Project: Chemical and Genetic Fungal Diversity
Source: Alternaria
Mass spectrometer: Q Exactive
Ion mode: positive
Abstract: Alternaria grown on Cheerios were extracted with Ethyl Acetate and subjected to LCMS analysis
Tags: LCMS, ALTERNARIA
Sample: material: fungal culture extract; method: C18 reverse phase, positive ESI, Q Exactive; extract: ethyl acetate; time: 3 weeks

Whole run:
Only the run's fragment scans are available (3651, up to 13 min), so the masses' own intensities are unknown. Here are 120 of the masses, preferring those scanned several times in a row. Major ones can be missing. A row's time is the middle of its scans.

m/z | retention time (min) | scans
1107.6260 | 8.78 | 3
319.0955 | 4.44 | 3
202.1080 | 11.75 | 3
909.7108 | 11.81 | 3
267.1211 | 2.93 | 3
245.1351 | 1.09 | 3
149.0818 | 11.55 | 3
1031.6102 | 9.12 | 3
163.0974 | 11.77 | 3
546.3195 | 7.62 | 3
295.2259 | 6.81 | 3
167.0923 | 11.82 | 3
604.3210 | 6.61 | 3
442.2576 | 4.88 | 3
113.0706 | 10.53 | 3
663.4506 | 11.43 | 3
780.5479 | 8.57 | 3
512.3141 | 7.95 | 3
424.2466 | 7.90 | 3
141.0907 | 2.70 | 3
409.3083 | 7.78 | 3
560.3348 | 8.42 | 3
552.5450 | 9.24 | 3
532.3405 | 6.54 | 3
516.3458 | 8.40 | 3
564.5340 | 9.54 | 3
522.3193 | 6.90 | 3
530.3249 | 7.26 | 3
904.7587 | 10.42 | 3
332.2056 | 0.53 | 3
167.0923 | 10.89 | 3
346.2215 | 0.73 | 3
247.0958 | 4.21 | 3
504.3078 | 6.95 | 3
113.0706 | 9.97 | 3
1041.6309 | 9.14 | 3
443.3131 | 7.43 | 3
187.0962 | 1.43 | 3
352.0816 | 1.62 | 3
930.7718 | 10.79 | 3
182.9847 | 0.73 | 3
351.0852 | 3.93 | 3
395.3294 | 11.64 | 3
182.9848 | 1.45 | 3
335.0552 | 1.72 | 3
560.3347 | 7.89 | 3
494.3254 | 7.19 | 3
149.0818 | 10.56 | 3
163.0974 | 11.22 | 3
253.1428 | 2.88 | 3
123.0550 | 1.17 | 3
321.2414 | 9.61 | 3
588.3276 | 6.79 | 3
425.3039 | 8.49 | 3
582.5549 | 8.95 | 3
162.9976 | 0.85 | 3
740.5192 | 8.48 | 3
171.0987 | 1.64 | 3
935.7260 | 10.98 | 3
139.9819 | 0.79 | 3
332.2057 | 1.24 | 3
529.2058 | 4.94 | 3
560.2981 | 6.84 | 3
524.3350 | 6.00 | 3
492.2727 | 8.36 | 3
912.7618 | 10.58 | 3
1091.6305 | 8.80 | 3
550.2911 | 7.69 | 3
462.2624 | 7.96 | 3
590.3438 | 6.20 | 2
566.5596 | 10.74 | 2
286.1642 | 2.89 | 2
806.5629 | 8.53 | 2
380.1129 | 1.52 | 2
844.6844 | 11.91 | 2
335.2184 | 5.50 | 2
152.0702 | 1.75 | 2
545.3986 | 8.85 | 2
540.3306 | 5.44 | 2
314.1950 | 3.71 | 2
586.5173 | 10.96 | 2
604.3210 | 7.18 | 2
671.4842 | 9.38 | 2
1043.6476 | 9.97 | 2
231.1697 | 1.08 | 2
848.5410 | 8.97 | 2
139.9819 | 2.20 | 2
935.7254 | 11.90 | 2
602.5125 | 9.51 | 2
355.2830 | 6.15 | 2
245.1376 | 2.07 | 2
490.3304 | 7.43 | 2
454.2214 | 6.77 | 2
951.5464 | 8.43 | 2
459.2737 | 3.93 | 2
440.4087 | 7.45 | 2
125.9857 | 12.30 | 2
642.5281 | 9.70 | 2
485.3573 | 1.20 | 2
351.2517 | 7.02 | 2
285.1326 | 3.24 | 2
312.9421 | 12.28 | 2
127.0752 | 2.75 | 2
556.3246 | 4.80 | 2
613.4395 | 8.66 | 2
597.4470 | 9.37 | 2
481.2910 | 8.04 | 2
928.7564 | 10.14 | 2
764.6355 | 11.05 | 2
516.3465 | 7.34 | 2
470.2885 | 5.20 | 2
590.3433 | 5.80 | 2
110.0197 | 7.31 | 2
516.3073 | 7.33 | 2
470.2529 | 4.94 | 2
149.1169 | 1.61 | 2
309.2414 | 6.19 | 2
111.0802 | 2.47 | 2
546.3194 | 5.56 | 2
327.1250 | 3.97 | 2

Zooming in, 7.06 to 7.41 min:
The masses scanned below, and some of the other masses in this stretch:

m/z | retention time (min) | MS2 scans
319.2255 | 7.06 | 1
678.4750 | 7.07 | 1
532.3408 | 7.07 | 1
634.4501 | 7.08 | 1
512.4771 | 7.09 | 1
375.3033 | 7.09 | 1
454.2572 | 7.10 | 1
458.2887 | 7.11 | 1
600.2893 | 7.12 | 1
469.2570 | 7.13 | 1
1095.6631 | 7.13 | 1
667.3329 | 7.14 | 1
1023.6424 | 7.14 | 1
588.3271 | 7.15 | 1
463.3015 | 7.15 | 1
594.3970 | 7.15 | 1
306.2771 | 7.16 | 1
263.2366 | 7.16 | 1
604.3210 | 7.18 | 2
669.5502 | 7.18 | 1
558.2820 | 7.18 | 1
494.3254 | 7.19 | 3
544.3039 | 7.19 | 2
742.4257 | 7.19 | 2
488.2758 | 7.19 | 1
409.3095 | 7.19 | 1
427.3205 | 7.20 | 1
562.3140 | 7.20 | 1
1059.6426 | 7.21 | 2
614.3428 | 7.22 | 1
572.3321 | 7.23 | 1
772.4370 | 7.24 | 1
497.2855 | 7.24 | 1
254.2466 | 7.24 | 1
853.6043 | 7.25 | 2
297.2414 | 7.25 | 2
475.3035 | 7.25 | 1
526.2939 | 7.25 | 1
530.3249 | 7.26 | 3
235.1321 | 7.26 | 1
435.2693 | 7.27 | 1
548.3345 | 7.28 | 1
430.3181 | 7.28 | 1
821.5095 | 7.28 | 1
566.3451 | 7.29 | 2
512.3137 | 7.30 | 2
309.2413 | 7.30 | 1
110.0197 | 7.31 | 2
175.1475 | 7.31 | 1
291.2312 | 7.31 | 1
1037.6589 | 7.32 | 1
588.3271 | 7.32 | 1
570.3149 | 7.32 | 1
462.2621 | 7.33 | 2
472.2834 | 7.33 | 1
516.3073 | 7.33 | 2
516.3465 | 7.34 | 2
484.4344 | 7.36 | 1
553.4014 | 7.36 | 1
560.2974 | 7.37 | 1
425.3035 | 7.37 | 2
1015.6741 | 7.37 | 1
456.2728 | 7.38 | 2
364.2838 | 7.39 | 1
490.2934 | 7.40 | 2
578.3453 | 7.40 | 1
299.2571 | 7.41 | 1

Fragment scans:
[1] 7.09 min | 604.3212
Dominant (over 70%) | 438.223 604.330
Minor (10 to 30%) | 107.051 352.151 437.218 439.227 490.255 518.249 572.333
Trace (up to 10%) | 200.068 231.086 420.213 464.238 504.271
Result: Tentative formulas, best first: C29H51NO10P+ 0.52; C31H46N3O9+ 0.38. Top candidate: [M+H]+ of C29H50NO10P. If C29H51NO10P+: fragment formulas: 518.249 C24H41NO9P+, 504.271 C24H43NO8P+, 490.255 C23H41NO8P+, 464.238 C21H39NO8P+, 438.223 C19H37NO8P+, 420.213 C19H35NO7P+, 352.151 C14H27NO7P+, 231.086 C10H15O6+, 200.068 C5H15NO5P+.

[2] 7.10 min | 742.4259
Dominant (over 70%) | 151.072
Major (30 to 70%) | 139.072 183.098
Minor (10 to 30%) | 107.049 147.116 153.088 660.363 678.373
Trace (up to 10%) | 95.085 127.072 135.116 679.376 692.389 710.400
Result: Fragments with one fitting formula: 135.116 C10H15+, 107.049 C7H7O+, 95.085 C7H11+. Tentative formulas, best first: C43H61NNaO8+ 0.11.

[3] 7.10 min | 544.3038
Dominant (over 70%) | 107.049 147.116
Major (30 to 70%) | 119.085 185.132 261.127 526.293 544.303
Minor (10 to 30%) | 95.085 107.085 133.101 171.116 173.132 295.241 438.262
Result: Likely formula C34H41NO5 ([M+H]+, ion C34H42NO5+).
Peak assignments: 544.303 C34H42NO5+ (precursor); 526.293 C34H40NO4+; 438.262 C27H36NO4+; 295.241 C22H31+; 261.127 C19H17O+; 185.132 C14H17+; 173.132 C13H17+; 171.116 C13H15+; 119.085 C9H11+; 107.085 C8H11+; 107.049 C7H7O+; 95.085 C7H11+

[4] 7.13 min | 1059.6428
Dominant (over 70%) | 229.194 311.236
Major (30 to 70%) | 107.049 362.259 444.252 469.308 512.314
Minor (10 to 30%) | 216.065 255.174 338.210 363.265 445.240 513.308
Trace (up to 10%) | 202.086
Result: Ion formula probably C68H87N2O8+. Another ion of the same compound would help confirm this.
Peak assignments: 513.308 C30H43NO6+•; 512.314 C34H42NO3+; 469.308 C33H41O2+; 445.240 C32H31NO+•; 444.252 C29H34NO3+; 362.259 C26H34O+•; 338.210 C22H28NO2+; 311.236 C22H31O+; 255.174 C18H23O+; 229.194 C17H25+; 216.065 C12H10NO3+; 202.086 C12H12NO2+; 107.049 C7H7O+

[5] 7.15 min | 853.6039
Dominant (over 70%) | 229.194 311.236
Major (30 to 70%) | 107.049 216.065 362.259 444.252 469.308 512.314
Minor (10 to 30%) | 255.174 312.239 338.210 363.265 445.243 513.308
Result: Fragments with one fitting formula: 107.049 C7H7O+.

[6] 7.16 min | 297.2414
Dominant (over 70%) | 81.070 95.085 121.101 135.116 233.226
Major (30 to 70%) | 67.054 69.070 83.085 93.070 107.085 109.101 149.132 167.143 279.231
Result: The ion is C18H33O3+.
Peak assignments: 279.231 C18H31O2+; 233.226 C17H29+; 167.143 C11H19O+; 149.132 C11H17+; 135.116 C10H15+; 109.101 C8H13+; 107.085 C8H11+; 95.085 C7H11+; 93.070 C7H9+; 83.085 C6H11+; 81.070 C6H9+; 69.070 C5H9+; 67.054 C5H7+

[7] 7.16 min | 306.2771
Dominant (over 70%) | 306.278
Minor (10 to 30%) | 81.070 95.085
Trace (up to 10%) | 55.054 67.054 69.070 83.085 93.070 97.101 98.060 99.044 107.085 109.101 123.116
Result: Likely formula C20H35NO ([M+H]+, ion C20H36NO+).
Peak assignments: 306.278 C20H36NO+ (precursor); 123.116 C9H15+; 109.101 C8H13+; 107.085 C8H11+; 98.060 C5H8NO+; 97.101 C7H13+; 95.085 C7H11+; 93.070 C7H9+; 83.085 C6H11+; 81.070 C6H9+; 69.070 C5H9+; 67.054 C5H7+; 55.054 C4H7+

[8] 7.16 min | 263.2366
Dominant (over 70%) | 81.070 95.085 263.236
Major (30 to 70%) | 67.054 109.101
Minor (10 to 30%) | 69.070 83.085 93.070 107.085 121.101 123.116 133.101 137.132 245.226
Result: The ion is C18H31O+. Likely class: Fatty Acyls.
Peak assignments: 263.236 C18H31O+ (precursor); 245.226 C18H29+; 137.132 C10H17+; 123.116 C9H15+; 109.101 C8H13+; 107.085 C8H11+; 95.085 C7H11+; 93.070 C7H9+; 83.085 C6H11+; 81.070 C6H9+; 69.070 C5H9+; 67.054 C5H7+

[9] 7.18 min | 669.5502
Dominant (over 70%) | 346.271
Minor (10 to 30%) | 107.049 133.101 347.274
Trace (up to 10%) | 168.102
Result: Ion formula probably C40H74N2NaO4+.
Peak assignments: 346.271 C20H37NNaO2+; 168.102 C9H14NO2+; 107.049 C7H7O+

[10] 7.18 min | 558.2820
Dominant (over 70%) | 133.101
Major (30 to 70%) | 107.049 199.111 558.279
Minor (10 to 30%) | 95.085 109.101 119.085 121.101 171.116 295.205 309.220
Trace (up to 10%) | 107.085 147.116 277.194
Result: Tentative formulas, best first: C27H45NO9P+ 0.61; C34H40NO6+ 0.34. Top candidate: [M+H]+ of C27H44NO9P. If C27H45NO9P+: assigned ions: 309.220 C22H29O+, 295.205 C21H27O+, 277.194 C21H25+, 199.111 C14H15O+, 171.116 C13H15+, 119.085 C9H11+, 109.101 C8H13+, 107.085 C8H11+, 107.049 C7H7O+, 95.085 C7H11+.

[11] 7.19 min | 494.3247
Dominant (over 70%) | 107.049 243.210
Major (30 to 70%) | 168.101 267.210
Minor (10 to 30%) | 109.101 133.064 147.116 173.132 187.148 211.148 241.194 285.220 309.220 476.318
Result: Ion formula probably C31H44NO4+.
Peak assignments: 309.220 C22H29O+; 285.220 C20H29O+; 267.210 C20H27+; 243.210 C18H27+; 241.194 C18H25+; 211.148 C16H19+; 187.148 C14H19+; 173.132 C13H17+; 168.101 C9H14NO2+; 133.064 C9H9O+; 109.101 C8H13+; 107.049 C7H7O+

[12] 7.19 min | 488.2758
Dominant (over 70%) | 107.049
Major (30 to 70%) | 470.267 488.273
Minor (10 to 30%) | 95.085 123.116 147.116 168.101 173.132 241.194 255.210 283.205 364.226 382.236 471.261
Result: Likely formula C31H37NO4 ([M+H]+, ion C31H38NO4+).
Peak assignments: 488.273 C31H38NO4+ (precursor); 470.267 C31H36NO3+; 382.236 C24H32NO3+; 364.226 C24H30NO2+; 283.205 C20H27O+; 255.210 C19H27+; 241.194 C18H25+; 173.132 C13H17+; 168.101 C9H14NO2+; 123.116 C9H15+; 107.049 C7H7O+; 95.085 C7H11+

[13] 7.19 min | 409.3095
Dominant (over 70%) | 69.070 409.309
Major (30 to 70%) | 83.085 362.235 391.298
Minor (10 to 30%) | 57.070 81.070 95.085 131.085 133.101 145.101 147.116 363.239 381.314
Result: Ion formula probably C28H41O2+.
Peak assignments: 409.309 C28H41O2+ (precursor); 391.298 C28H39O+; 381.314 C27H41O+; 145.101 C11H13+; 131.085 C10H11+; 95.085 C7H11+; 83.085 C6H11+; 81.070 C6H9+; 69.070 C5H9+; 57.070 C4H9+

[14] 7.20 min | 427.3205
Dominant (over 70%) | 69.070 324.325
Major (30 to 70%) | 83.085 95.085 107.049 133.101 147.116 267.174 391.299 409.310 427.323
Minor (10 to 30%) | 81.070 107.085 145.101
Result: Losses from the precursor: H2O to 409.310, 2 H2O to 391.299. Fragments with one fitting formula: 145.101 C11H13+, 107.085 C8H11+, 107.049 C7H7O+, 95.085 C7H11+, 83.085 C6H11+, 81.070 C6H9+, 69.070 C5H9+.

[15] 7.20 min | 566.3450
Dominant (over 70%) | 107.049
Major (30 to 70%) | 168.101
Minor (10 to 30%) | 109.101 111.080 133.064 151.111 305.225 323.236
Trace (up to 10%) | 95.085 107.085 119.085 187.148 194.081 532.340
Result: Ion formula probably C34H48NO6+.
Peak assignments: 323.236 C23H31O+; 305.225 C23H29+; 194.081 C10H12NO3+; 187.148 C14H19+; 168.101 C9H14NO2+; 151.111 C10H15O+; 133.064 C9H9O+; 119.085 C9H11+; 111.080 C7H11O+; 109.101 C8H13+; 107.085 C8H11+; 107.049 C7H7O+; 95.085 C7H11+

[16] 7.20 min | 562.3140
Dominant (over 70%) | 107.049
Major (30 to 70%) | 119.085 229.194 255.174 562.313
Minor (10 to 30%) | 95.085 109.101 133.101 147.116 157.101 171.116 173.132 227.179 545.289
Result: Ion formula probably C34H44NO6+.
Peak assignments: 562.313 C34H44NO6+ (precursor); 545.289 C34H41O6+; 255.174 C18H23O+; 229.194 C17H25+; 227.179 C17H23+; 173.132 C13H17+; 171.116 C13H15+; 157.101 C12H13+; 119.085 C9H11+; 109.101 C8H13+; 107.049 C7H7O+; 95.085 C7H11+

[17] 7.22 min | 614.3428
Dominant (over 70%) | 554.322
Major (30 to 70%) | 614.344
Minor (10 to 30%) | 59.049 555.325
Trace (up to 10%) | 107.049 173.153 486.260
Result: Ion formula probably C36H49NNaO6+.
Peak assignments: 614.344 C36H49NNaO6+ (precursor); 554.322 C34H45NNaO4+; 486.260 C29H37NNaO4+; 173.153 C10H21O2+; 107.049 C7H7O+; 59.049 C3H7O+

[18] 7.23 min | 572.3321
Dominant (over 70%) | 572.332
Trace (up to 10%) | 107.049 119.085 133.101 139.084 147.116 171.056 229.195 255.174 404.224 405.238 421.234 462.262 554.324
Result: Fragments with one fitting formula: 119.085 C9H11+, 107.049 C7H7O+.

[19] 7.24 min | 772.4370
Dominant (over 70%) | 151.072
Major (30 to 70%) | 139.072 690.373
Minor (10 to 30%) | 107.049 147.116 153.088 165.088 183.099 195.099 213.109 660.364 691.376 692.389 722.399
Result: Fragments with one fitting formula: 107.049 C7H7O+.

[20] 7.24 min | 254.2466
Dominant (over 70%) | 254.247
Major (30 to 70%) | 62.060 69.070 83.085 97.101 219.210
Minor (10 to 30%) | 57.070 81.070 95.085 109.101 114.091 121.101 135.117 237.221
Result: Likely formula C16H31NO ([M+H]+, ion C16H32NO+). Likely class: Fatty Acyls.
Peak assignments: 254.247 C16H32NO+ (precursor); 237.221 C16H29O+; 219.210 C16H27+; 135.117 C10H15+; 114.091 C6H12NO+; 109.101 C8H13+; 97.101 C7H13+; 95.085 C7H11+; 83.085 C6H11+; 81.070 C6H9+; 69.070 C5H9+; 62.060 C2H8NO+; 57.070 C4H9+

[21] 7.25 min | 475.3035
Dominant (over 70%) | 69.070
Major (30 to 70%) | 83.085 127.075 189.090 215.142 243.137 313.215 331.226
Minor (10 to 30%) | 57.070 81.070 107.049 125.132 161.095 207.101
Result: Likely formula C28H42O6 ([M+H]+, ion C28H43O6+).
Peak assignments: 331.226 C21H31O3+; 313.215 C21H29O2+; 243.137 C16H19O2+; 215.142 C15H19O+; 207.101 C12H15O3+; 189.090 C12H13O2+; 161.095 C11H13O+; 127.075 C7H11O2+; 125.132 C9H17+; 107.049 C7H7O+; 83.085 C6H11+; 81.070 C6H9+; 69.070 C5H9+; 57.070 C4H9+

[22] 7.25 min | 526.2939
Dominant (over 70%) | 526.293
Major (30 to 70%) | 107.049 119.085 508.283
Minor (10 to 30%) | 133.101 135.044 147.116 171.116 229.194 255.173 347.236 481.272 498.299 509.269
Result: The ion is C34H40NO4+.
Peak assignments: 526.293 C34H40NO4+ (precursor); 509.269 C34H37O4+; 508.283 C34H38NO3+; 498.299 C33H40NO3+; 481.272 C33H37O3+; 347.236 C25H31O+; 255.173 C18H23O+; 229.194 C17H25+; 171.116 C13H15+; 135.044 C8H7O2+; 119.085 C9H11+; 107.049 C7H7O+

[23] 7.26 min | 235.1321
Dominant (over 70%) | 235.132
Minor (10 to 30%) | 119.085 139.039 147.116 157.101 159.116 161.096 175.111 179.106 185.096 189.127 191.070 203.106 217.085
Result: Likely formula C14H18O3 ([M+H]+, ion C14H19O3+). Likely class: Pyrans.
Peak assignments: 235.132 C14H19O3+ (precursor); 203.106 C13H15O2+; 191.070 C11H11O3+; 189.127 C13H17O+; 185.096 C13H13O+; 179.106 C11H15O2+; 175.111 C12H15O+; 161.096 C11H13O+; 159.116 C12H15+; 157.101 C12H13+; 139.039 C7H7O3+; 119.085 C9H11+
Candidates for C14H18O3 [M+H]+, with the chance of each: 0.28 Phomenin B, CC=C(C)C=C(C)c1cc(OC)c(C)c(=O)o1; 0.14 CC=C(C)C=C(C)c1oc(=O)cc(OC)c1C; 0.04 CCC=C(C)C=Cc1cc(OC)c(C)c(=O)o1; 0.54 other

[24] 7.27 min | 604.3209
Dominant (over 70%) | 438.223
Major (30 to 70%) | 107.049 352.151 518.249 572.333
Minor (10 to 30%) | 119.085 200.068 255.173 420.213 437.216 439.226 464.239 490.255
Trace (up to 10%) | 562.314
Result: Fragments with one fitting formula: 119.085 C9H11+, 107.049 C7H7O+. Tentative formulas, best first: C31H46N3O9+ 0.29.

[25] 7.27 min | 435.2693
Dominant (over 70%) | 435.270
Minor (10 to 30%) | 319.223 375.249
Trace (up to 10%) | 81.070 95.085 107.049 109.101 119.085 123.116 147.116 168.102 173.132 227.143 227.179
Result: Likely formula C23H40O6 ([M+Na]+, ion C23H40NaO6+).
Peak assignments: 435.270 C23H40NaO6+ (precursor); 375.249 C21H36NaO4+; 319.223 C18H32NaO3+; 227.179 C17H23+; 227.143 C16H19O+; 173.132 C13H17+; 123.116 C9H15+; 119.085 C9H11+; 109.101 C8H13+; 107.049 C7H7O+; 95.085 C7H11+; 81.070 C6H9+

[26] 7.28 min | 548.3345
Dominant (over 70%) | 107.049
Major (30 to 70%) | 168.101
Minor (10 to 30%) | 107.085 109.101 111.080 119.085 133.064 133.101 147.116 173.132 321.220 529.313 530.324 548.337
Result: Ion formula probably C34H46NO5+. Another ion of the same compound would help confirm this.
Peak assignments: 548.337 C34H46NO5+ (precursor); 530.324 C34H44NO4+; 321.220 C23H29O+; 173.132 C13H17+; 168.101 C9H14NO2+; 133.064 C9H9O+; 119.085 C9H11+; 111.080 C7H11O+; 109.101 C8H13+; 107.085 C8H11+; 107.049 C7H7O+

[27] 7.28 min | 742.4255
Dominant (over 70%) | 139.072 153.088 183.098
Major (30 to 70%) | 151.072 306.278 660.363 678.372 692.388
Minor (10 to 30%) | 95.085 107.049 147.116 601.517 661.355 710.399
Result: Losses from the precursor: CH4O to 710.399. Fragments with one fitting formula: 107.049 C7H7O+, 95.085 C7H11+. Tentative formulas, best first: C36H66NNaO11P+ 0.18.

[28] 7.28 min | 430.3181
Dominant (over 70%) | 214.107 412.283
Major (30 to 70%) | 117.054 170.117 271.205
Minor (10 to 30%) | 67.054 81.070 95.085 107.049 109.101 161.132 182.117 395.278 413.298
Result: Fragments with one fitting formula: 170.117 C9H16NO2+, 161.132 C12H17+, 117.054 C5H9O3+, 109.101 C8H13+, 107.049 C7H7O+, 95.085 C7H11+, 81.070 C6H9+, 67.054 C5H7+.

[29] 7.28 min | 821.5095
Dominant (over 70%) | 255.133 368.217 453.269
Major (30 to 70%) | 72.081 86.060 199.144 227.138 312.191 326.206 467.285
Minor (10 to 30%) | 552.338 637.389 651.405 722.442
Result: Fragments with one fitting formula: 86.060 C4H8NO+, 72.081 C4H10N+.

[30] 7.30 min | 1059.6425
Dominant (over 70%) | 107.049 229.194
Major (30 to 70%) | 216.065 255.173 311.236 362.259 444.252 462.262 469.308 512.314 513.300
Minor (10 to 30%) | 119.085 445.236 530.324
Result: Ion formula probably C68H87N2O8+. Another ion of the same compound would help confirm this.
Peak assignments: 513.300 C34H41O4+; 512.314 C34H42NO3+; 469.308 C33H41O2+; 462.262 C29H36NO4+; 445.236 C29H33O4+; 444.252 C29H34NO3+; 362.259 C26H34O+•; 311.236 C22H31O+; 255.173 C18H23O+; 229.194 C17H25+; 216.065 C12H10NO3+; 119.085 C9H11+; 107.049 C7H7O+

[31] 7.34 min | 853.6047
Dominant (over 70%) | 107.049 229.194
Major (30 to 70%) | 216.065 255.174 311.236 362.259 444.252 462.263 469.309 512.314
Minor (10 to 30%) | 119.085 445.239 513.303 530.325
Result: Fragments with one fitting formula: 119.085 C9H11+, 107.049 C7H7O+.

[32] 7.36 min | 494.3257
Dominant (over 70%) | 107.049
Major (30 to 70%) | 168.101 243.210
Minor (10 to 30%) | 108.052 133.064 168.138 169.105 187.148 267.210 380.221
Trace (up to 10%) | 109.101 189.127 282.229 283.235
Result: Likely formula C31H43NO4 ([M+H]+, ion C31H44NO4+).
Peak assignments: 380.221 C24H30NO3+; 267.210 C20H27+; 243.210 C18H27+; 189.127 C13H17O+; 187.148 C14H19+; 168.138 C10H18NO+; 168.101 C9H14NO2+; 133.064 C9H9O+; 109.101 C8H13+; 107.049 C7H7O+

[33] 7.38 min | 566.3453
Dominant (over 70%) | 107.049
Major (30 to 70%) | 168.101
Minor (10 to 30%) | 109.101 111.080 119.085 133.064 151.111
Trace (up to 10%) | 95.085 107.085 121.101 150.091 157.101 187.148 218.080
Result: Ion formula probably C34H48NO6+.
Peak assignments: 218.080 C12H12NO3+; 187.148 C14H19+; 168.101 C9H14NO2+; 157.101 C12H13+; 151.111 C10H15O+; 150.091 C9H12NO+; 133.064 C9H9O+; 119.085 C9H11+; 111.080 C7H11O+; 109.101 C8H13+; 107.085 C8H11+; 107.049 C7H7O+; 95.085 C7H11+

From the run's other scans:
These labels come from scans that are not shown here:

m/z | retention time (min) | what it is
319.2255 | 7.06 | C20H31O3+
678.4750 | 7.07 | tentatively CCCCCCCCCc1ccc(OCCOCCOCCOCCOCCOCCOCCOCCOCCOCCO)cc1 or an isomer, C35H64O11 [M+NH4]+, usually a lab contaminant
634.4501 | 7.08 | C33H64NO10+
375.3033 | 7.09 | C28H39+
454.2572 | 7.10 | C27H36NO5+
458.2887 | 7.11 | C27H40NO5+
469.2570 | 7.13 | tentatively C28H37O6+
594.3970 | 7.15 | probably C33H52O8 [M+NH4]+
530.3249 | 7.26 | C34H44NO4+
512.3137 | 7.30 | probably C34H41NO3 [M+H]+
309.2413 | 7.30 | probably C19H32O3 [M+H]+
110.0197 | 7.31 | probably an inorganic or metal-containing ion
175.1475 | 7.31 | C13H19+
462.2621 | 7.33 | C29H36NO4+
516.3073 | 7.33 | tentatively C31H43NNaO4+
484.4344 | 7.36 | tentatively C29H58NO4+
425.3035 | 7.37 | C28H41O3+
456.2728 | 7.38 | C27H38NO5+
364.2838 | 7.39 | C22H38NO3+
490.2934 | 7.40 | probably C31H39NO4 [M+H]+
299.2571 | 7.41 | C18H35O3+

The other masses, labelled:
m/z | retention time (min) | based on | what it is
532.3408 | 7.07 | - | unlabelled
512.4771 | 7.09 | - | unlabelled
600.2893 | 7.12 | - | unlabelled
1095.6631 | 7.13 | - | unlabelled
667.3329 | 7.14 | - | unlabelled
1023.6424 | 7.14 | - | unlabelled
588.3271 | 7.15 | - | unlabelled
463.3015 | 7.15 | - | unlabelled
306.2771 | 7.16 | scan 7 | probably C20H35NO [M+H]+
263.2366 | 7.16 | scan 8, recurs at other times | C18H31O+ (perhaps background, or a peak's tail)
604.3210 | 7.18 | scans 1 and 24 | unlabelled
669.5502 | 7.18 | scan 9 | tentatively C40H74N2NaO4+
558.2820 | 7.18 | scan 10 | unlabelled
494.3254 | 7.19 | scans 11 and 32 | probably C31H43NO4 [M+H]+
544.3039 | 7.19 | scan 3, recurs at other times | probably C34H41NO5 [M+H]+ (perhaps background, or a peak's tail)
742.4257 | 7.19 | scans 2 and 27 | unlabelled
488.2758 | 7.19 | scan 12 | probably C31H37NO4 [M+H]+
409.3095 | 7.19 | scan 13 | tentatively C28H41O2+
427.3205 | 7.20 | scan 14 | unlabelled
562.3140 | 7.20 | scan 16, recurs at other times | tentatively C34H44NO6+ (perhaps background, or a peak's tail)
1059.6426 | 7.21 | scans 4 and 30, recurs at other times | tentatively C68H87N2O8+ (perhaps background, or a peak's tail)
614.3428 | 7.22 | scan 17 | tentatively C36H49NNaO6+
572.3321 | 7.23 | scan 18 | unlabelled
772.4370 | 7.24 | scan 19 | unlabelled
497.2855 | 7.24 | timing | probably [M+Na]+ of the molecule that gives 475.3035 (C28H42O6)
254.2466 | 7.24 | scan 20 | probably C16H31NO [M+H]+
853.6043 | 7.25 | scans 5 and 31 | unlabelled
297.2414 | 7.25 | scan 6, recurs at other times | C18H33O3+ (perhaps background, or a peak's tail)
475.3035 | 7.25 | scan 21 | probably C28H42O6 [M+H]+
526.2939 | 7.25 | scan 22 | C34H40NO4+
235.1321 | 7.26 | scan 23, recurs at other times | probably C14H18O3 [M+H]+ (perhaps background, or a peak's tail)
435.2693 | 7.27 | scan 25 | probably C23H40O6 [M+Na]+
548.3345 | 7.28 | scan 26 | tentatively C34H46NO5+
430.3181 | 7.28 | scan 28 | unlabelled
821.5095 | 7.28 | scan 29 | unlabelled
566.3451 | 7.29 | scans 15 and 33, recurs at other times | tentatively C34H48NO6+ (perhaps background, or a peak's tail)
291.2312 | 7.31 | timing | probably [M+H-H2O]+ of the molecule that gives 309.2413 (C19H32O3)
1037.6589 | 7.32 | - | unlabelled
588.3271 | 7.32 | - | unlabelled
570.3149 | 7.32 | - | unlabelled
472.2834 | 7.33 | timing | probably [M+H-H2O]+ of the molecule that gives 490.2934 (C31H39NO4)
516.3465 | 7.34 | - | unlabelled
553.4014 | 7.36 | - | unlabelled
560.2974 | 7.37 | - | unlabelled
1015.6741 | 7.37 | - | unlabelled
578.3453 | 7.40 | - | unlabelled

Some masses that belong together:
- At 7.25 min, 2 masses probably come from one molecule, C28H42O6: 475.3035 [M+H]+ and 497.2855 [M+Na]+.
- At 7.30 min, 2 masses probably come from one molecule, C19H32O3: 309.2413 [M+H]+ and 291.2312 [M+H-H2O]+.
- At 7.40 min, 2 masses probably come from one molecule, C31H39NO4: 490.2934 [M+H]+ and 472.2834 [M+H-H2O]+.